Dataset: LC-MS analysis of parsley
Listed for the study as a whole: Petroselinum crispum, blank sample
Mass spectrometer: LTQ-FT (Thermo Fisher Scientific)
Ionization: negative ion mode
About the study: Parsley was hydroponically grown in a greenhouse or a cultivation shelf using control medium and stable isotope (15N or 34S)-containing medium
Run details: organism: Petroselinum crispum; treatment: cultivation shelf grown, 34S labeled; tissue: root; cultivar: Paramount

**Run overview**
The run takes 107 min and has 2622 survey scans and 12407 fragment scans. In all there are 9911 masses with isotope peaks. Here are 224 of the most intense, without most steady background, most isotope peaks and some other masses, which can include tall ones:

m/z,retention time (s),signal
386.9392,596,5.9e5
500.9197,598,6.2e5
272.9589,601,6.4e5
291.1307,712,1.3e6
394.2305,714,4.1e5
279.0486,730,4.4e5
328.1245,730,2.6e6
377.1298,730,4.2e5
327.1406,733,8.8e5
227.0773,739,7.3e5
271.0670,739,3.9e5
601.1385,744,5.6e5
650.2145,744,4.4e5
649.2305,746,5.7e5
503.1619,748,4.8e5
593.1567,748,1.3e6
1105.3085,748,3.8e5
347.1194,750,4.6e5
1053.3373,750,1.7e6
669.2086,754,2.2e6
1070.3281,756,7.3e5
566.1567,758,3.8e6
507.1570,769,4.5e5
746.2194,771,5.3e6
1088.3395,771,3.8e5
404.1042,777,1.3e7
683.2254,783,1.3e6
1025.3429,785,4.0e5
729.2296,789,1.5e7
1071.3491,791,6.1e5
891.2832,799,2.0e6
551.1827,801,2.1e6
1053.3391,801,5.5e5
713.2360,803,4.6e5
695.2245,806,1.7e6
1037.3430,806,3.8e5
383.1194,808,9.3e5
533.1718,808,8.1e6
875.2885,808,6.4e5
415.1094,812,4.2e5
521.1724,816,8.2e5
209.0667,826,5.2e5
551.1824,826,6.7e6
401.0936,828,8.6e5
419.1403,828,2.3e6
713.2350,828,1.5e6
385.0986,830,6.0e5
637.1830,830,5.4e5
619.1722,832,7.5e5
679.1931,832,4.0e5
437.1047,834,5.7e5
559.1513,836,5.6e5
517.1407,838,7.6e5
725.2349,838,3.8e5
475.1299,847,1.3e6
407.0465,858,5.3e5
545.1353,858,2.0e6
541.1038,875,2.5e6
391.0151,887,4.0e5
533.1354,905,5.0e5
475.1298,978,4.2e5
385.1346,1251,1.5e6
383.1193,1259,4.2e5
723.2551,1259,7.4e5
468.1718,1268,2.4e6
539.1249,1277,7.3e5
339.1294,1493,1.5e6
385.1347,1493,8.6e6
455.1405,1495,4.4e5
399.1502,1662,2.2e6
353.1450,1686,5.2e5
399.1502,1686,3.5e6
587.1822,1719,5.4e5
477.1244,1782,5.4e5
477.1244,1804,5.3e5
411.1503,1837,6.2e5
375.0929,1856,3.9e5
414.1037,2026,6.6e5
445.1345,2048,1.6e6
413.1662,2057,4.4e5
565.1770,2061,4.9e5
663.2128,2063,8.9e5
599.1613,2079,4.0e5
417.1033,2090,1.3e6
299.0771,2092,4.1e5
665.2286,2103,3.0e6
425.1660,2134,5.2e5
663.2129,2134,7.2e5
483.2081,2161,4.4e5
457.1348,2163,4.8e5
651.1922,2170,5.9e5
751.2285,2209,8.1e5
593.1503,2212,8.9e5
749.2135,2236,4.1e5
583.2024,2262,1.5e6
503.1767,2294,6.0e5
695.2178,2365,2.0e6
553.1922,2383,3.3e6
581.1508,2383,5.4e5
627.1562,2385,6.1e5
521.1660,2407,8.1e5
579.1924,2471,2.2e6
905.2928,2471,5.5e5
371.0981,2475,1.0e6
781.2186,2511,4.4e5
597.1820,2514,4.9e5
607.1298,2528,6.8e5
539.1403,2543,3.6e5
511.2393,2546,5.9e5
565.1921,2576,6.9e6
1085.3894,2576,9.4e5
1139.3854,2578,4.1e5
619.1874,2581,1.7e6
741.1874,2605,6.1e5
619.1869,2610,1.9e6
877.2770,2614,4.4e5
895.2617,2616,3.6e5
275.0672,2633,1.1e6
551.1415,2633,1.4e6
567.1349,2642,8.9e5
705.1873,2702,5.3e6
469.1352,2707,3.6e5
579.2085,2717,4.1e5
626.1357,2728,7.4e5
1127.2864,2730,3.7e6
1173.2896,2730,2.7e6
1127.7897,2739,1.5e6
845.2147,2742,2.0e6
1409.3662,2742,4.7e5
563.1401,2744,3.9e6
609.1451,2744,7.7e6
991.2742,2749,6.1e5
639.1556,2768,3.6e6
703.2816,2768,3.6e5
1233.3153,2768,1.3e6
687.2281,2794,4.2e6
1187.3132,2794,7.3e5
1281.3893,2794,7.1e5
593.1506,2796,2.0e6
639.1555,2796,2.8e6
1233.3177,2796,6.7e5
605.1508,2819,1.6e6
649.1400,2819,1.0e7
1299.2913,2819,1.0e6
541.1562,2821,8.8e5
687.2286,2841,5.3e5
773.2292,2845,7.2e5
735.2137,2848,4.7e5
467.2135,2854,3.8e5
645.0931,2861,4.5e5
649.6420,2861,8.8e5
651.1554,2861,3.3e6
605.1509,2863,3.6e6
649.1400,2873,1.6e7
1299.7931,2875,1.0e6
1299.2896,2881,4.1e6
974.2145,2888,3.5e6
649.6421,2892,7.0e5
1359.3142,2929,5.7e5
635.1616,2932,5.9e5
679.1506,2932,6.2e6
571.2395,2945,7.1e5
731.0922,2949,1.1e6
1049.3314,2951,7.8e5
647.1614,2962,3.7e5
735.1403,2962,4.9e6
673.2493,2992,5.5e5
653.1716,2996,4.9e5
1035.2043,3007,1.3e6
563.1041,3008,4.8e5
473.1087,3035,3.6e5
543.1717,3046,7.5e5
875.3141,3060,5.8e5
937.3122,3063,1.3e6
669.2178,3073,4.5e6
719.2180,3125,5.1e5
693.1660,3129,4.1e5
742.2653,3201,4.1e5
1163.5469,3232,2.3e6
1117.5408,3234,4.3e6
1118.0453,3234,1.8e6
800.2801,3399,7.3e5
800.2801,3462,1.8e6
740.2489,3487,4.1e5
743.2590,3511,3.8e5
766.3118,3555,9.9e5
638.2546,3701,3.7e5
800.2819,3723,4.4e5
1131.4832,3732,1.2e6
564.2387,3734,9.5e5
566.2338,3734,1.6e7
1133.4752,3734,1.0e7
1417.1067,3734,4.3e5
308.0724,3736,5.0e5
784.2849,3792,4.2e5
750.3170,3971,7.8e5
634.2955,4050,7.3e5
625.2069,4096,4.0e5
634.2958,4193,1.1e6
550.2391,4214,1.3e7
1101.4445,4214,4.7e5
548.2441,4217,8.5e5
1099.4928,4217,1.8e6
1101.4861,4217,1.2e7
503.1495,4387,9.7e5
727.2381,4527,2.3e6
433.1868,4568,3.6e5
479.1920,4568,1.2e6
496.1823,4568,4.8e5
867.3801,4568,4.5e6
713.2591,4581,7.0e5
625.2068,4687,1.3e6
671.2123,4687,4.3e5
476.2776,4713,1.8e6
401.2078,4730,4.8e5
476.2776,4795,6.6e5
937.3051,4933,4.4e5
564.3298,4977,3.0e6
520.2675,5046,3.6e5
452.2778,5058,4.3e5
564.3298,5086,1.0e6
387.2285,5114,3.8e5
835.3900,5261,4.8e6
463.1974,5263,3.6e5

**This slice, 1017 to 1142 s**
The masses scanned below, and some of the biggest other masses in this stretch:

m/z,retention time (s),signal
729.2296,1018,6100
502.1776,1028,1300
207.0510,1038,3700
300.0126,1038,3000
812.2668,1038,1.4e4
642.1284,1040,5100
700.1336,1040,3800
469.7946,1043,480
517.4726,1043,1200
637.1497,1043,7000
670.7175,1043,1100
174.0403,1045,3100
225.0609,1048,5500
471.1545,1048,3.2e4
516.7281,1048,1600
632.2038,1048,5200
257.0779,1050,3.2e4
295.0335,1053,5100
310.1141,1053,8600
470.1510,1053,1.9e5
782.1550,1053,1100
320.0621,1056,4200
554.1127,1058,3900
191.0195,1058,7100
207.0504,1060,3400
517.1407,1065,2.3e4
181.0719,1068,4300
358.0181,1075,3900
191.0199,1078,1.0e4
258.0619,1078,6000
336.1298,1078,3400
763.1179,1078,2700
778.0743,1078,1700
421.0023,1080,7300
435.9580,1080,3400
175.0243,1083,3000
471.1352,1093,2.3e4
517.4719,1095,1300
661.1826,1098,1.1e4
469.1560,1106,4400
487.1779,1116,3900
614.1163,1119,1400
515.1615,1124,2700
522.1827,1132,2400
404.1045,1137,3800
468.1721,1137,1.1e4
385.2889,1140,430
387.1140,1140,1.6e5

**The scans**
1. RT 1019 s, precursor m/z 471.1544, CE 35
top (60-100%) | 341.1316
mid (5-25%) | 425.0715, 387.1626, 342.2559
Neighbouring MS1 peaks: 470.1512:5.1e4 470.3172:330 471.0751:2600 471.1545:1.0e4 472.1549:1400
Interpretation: Candidate ion formulas, none certain: C28H24FN2O2S-, score 0.47. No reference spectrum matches.

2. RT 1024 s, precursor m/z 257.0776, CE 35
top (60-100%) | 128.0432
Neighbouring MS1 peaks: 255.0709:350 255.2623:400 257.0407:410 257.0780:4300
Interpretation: Tentative composition C10H13N2O6-. A better scan would help confirm this.

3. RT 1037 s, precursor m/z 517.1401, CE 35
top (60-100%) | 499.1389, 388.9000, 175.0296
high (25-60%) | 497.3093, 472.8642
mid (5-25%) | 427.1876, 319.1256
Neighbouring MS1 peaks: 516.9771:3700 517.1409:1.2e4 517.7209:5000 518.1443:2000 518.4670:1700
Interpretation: Tentative composition C18H29O17-. Much of the strong signal is not assigned to this ion. The spectrum may be mixed.

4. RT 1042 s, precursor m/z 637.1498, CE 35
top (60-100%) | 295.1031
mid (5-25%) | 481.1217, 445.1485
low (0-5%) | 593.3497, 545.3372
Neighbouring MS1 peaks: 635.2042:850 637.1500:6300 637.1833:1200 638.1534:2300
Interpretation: Candidate ion formulas, none certain: C20H34N2O19P-, score 0.24. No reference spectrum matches.

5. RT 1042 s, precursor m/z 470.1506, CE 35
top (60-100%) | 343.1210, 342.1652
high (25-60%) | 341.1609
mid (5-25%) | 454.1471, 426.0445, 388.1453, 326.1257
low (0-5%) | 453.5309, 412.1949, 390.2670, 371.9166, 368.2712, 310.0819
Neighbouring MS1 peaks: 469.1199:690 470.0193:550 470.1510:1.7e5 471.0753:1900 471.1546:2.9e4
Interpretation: No formula scored well. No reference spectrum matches.

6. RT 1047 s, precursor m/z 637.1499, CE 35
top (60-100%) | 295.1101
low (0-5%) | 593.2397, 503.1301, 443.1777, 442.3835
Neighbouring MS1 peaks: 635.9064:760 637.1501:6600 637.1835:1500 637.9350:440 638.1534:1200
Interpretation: Candidate ion formulas, none certain: C20H34N2O19P-, score 0.47. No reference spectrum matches.

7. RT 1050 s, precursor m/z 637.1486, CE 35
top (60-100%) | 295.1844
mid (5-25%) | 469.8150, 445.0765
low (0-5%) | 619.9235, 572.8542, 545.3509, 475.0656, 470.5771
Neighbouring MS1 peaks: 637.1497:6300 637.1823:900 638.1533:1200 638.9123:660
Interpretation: Candidate ion formulas, none certain: C20H34N2O19P-, score 0.20; C32H30O12P-, score 0.12. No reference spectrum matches.

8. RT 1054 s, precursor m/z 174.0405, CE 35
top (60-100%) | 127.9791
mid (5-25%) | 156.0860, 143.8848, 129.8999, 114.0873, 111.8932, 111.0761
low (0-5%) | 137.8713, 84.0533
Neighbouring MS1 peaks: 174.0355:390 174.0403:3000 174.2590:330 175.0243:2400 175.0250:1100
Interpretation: Tentative composition C6H8NO5-. Much of the strong signal is not assigned to this ion.

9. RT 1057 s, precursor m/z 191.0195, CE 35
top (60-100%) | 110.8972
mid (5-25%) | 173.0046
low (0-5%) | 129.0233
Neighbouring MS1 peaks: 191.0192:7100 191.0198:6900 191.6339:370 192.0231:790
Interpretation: Tentative composition C6H7O7-. Much of the strong signal is not assigned to this ion. The spectrum may be mixed.

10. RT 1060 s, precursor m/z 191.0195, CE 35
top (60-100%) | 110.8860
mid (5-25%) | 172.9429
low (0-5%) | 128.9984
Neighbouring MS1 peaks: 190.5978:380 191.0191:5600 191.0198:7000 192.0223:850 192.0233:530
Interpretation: Tentative composition C6H7O7-. A better scan would help confirm this. Much of the strong signal is not assigned to this ion.

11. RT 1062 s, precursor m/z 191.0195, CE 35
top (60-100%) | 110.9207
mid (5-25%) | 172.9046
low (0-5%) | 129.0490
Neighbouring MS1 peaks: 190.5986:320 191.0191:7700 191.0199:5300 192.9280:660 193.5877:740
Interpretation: Tentative composition C6H7O7-. A better scan would help confirm this. Much of the strong signal is not assigned to this ion.

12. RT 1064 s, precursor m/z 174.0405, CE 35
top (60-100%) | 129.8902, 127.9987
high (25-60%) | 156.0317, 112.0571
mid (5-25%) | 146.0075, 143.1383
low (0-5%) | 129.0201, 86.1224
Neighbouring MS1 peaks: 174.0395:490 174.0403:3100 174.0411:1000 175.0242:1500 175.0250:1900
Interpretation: Precursor loses C2H6O to 127.9987. Ion formula C6H8NO5-; adduct and structure open. Much of the strong signal is not assigned to this ion.

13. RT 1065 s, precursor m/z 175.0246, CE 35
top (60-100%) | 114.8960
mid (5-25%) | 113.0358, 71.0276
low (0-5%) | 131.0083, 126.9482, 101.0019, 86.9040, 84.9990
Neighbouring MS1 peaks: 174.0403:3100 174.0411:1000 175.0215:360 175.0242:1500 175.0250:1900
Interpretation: Reads as inorganic or metal-containing ion. A better scan would help confirm this. The spectrum may be mixed.

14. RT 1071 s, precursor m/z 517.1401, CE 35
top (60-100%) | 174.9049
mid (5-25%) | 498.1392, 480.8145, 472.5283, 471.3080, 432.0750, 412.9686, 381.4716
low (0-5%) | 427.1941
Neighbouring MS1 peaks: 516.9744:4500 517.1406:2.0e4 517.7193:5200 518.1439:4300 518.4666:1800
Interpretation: Tentative composition C18H29O17-. A better scan would help confirm this. Much of the strong signal is not assigned to this ion.

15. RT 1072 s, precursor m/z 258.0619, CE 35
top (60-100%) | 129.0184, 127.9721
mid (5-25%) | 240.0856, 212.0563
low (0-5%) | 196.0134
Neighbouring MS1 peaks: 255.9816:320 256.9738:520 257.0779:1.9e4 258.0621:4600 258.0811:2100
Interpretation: Precursor loses CH2O2 to 212.0563, C5H7NO3 to 129.0184. No formula scored well. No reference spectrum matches.

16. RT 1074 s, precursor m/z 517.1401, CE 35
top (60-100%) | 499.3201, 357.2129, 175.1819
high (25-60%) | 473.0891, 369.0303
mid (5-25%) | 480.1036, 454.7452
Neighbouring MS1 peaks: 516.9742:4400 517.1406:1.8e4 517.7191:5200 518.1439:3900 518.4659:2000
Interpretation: Tentative composition C18H29O17-. A better scan would help confirm this. Much of the strong signal is not assigned to this ion.

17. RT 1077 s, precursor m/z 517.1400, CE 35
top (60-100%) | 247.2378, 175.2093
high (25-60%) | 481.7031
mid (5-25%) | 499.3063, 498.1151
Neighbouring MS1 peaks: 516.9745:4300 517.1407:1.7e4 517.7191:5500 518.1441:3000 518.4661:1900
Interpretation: Tentative composition C18H29O17-. A better scan would help confirm this. Much of the strong signal is not assigned to this ion.

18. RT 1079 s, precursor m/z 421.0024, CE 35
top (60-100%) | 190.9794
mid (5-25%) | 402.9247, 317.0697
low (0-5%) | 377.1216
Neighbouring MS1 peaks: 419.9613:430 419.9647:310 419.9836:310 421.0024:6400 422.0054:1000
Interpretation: Reads as inorganic or metal-containing ion.

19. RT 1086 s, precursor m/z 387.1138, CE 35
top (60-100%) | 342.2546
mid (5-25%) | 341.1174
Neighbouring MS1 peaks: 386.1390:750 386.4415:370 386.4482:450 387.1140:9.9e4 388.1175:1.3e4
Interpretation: Tentative composition C13H23O13-. A better scan would help confirm this. Much of the strong signal is not assigned to this ion.

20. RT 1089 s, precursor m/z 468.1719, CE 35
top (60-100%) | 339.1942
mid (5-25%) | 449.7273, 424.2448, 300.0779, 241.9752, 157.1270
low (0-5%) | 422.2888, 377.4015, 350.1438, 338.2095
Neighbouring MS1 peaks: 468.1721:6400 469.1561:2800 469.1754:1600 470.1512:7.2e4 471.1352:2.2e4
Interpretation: [M-H]- of C23H25ClFN7O; best candidate, uncertain: Gandotinib, Cc1cc(Nc2cc(CN3CCOCC3)c3nc(C)c(Cc4ccc(Cl)cc4F)n3n2)n[nH]1.

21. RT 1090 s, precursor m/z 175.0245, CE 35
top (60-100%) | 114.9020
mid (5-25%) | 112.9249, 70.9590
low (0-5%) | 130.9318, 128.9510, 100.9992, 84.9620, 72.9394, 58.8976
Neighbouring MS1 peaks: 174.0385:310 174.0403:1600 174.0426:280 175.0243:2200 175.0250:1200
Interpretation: Ion formula C6H7O6-; adduct and structure open. A better scan would help confirm this. Much of the strong signal is not assigned to this ion.

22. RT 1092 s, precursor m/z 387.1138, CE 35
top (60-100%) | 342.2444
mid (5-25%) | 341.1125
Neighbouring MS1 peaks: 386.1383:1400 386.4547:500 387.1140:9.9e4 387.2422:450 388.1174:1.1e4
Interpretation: Tentative composition C13H23O13-. A better scan would help confirm this. Much of the strong signal is not assigned to this ion.

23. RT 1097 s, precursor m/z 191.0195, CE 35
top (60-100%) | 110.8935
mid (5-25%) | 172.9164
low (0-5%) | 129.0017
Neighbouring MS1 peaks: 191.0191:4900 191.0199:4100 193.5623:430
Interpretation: Ion formula C6H7O7-; adduct and structure open. A better scan would help confirm this. Much of the strong signal is not assigned to this ion.

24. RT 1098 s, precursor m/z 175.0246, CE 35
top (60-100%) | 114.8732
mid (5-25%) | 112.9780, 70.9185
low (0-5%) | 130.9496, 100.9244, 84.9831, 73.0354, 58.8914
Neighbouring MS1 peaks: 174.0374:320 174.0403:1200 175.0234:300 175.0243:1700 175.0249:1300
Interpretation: Tentative composition C6H7O6-. Much of the strong signal is not assigned to this ion.

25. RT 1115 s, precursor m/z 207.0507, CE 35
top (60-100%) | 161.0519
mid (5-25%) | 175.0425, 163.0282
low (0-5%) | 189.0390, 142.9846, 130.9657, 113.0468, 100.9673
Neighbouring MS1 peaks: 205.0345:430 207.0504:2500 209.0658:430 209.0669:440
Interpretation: Tentative composition C7H11O7-. A better scan would help confirm this. Much of the strong signal is not assigned to this ion.

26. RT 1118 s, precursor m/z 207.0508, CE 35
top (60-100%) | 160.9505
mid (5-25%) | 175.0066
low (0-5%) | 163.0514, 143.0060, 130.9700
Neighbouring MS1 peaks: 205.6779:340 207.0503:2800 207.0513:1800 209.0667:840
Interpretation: Tentative composition C7H11O7-. A better scan would help confirm this. Much of the strong signal is not assigned to this ion.

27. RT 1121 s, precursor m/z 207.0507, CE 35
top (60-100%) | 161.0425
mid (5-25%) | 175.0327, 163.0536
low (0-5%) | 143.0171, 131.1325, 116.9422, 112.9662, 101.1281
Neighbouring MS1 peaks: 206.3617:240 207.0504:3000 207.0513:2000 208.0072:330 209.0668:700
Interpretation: Tentative composition C7H11O7-.

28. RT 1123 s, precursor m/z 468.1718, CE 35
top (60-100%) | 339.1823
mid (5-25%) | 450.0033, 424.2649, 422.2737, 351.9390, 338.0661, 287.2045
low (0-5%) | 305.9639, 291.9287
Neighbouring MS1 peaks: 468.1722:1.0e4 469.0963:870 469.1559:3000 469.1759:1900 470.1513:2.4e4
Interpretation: Candidate ion formulas, none certain: C19H34NO8S2-, score 0.12. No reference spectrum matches.

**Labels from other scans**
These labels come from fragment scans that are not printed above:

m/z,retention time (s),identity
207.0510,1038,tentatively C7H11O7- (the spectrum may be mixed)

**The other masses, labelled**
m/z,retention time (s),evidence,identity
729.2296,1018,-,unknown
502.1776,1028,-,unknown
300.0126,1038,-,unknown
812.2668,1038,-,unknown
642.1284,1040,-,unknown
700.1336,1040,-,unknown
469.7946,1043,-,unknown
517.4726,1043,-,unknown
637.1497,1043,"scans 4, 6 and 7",unknown
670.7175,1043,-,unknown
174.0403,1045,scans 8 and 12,tentatively C6H8NO5- (the spectrum may be mixed)
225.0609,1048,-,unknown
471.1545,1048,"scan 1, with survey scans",probably an isotope peak of 470.1510
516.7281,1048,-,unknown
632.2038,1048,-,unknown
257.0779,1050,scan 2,tentatively C10H13N2O6-
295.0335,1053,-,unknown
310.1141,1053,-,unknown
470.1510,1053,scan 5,unknown
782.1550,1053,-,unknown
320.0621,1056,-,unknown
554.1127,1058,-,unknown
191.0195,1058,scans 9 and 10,tentatively C6H7O7- (the spectrum may be mixed)
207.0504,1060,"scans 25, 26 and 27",tentatively C7H11O7- (the spectrum may be mixed)
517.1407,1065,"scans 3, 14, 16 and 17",tentatively C18H29O17- (the spectrum may be mixed)
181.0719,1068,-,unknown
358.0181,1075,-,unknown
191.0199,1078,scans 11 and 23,tentatively C6H7O7- (the spectrum may be mixed)
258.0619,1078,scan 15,unknown
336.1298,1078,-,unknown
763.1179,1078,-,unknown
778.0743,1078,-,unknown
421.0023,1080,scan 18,probably an inorganic or metal-containing ion
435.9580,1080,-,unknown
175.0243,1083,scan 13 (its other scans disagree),probably an inorganic or metal-containing ion
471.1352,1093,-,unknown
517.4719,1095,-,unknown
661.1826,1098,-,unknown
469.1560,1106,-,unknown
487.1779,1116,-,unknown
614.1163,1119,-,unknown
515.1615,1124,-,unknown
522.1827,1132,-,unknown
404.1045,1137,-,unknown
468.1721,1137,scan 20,"tentatively Gandotinib, C23H25ClFN7O [M-H]-"
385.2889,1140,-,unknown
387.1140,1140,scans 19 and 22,tentatively C13H23O13- (the spectrum may be mixed)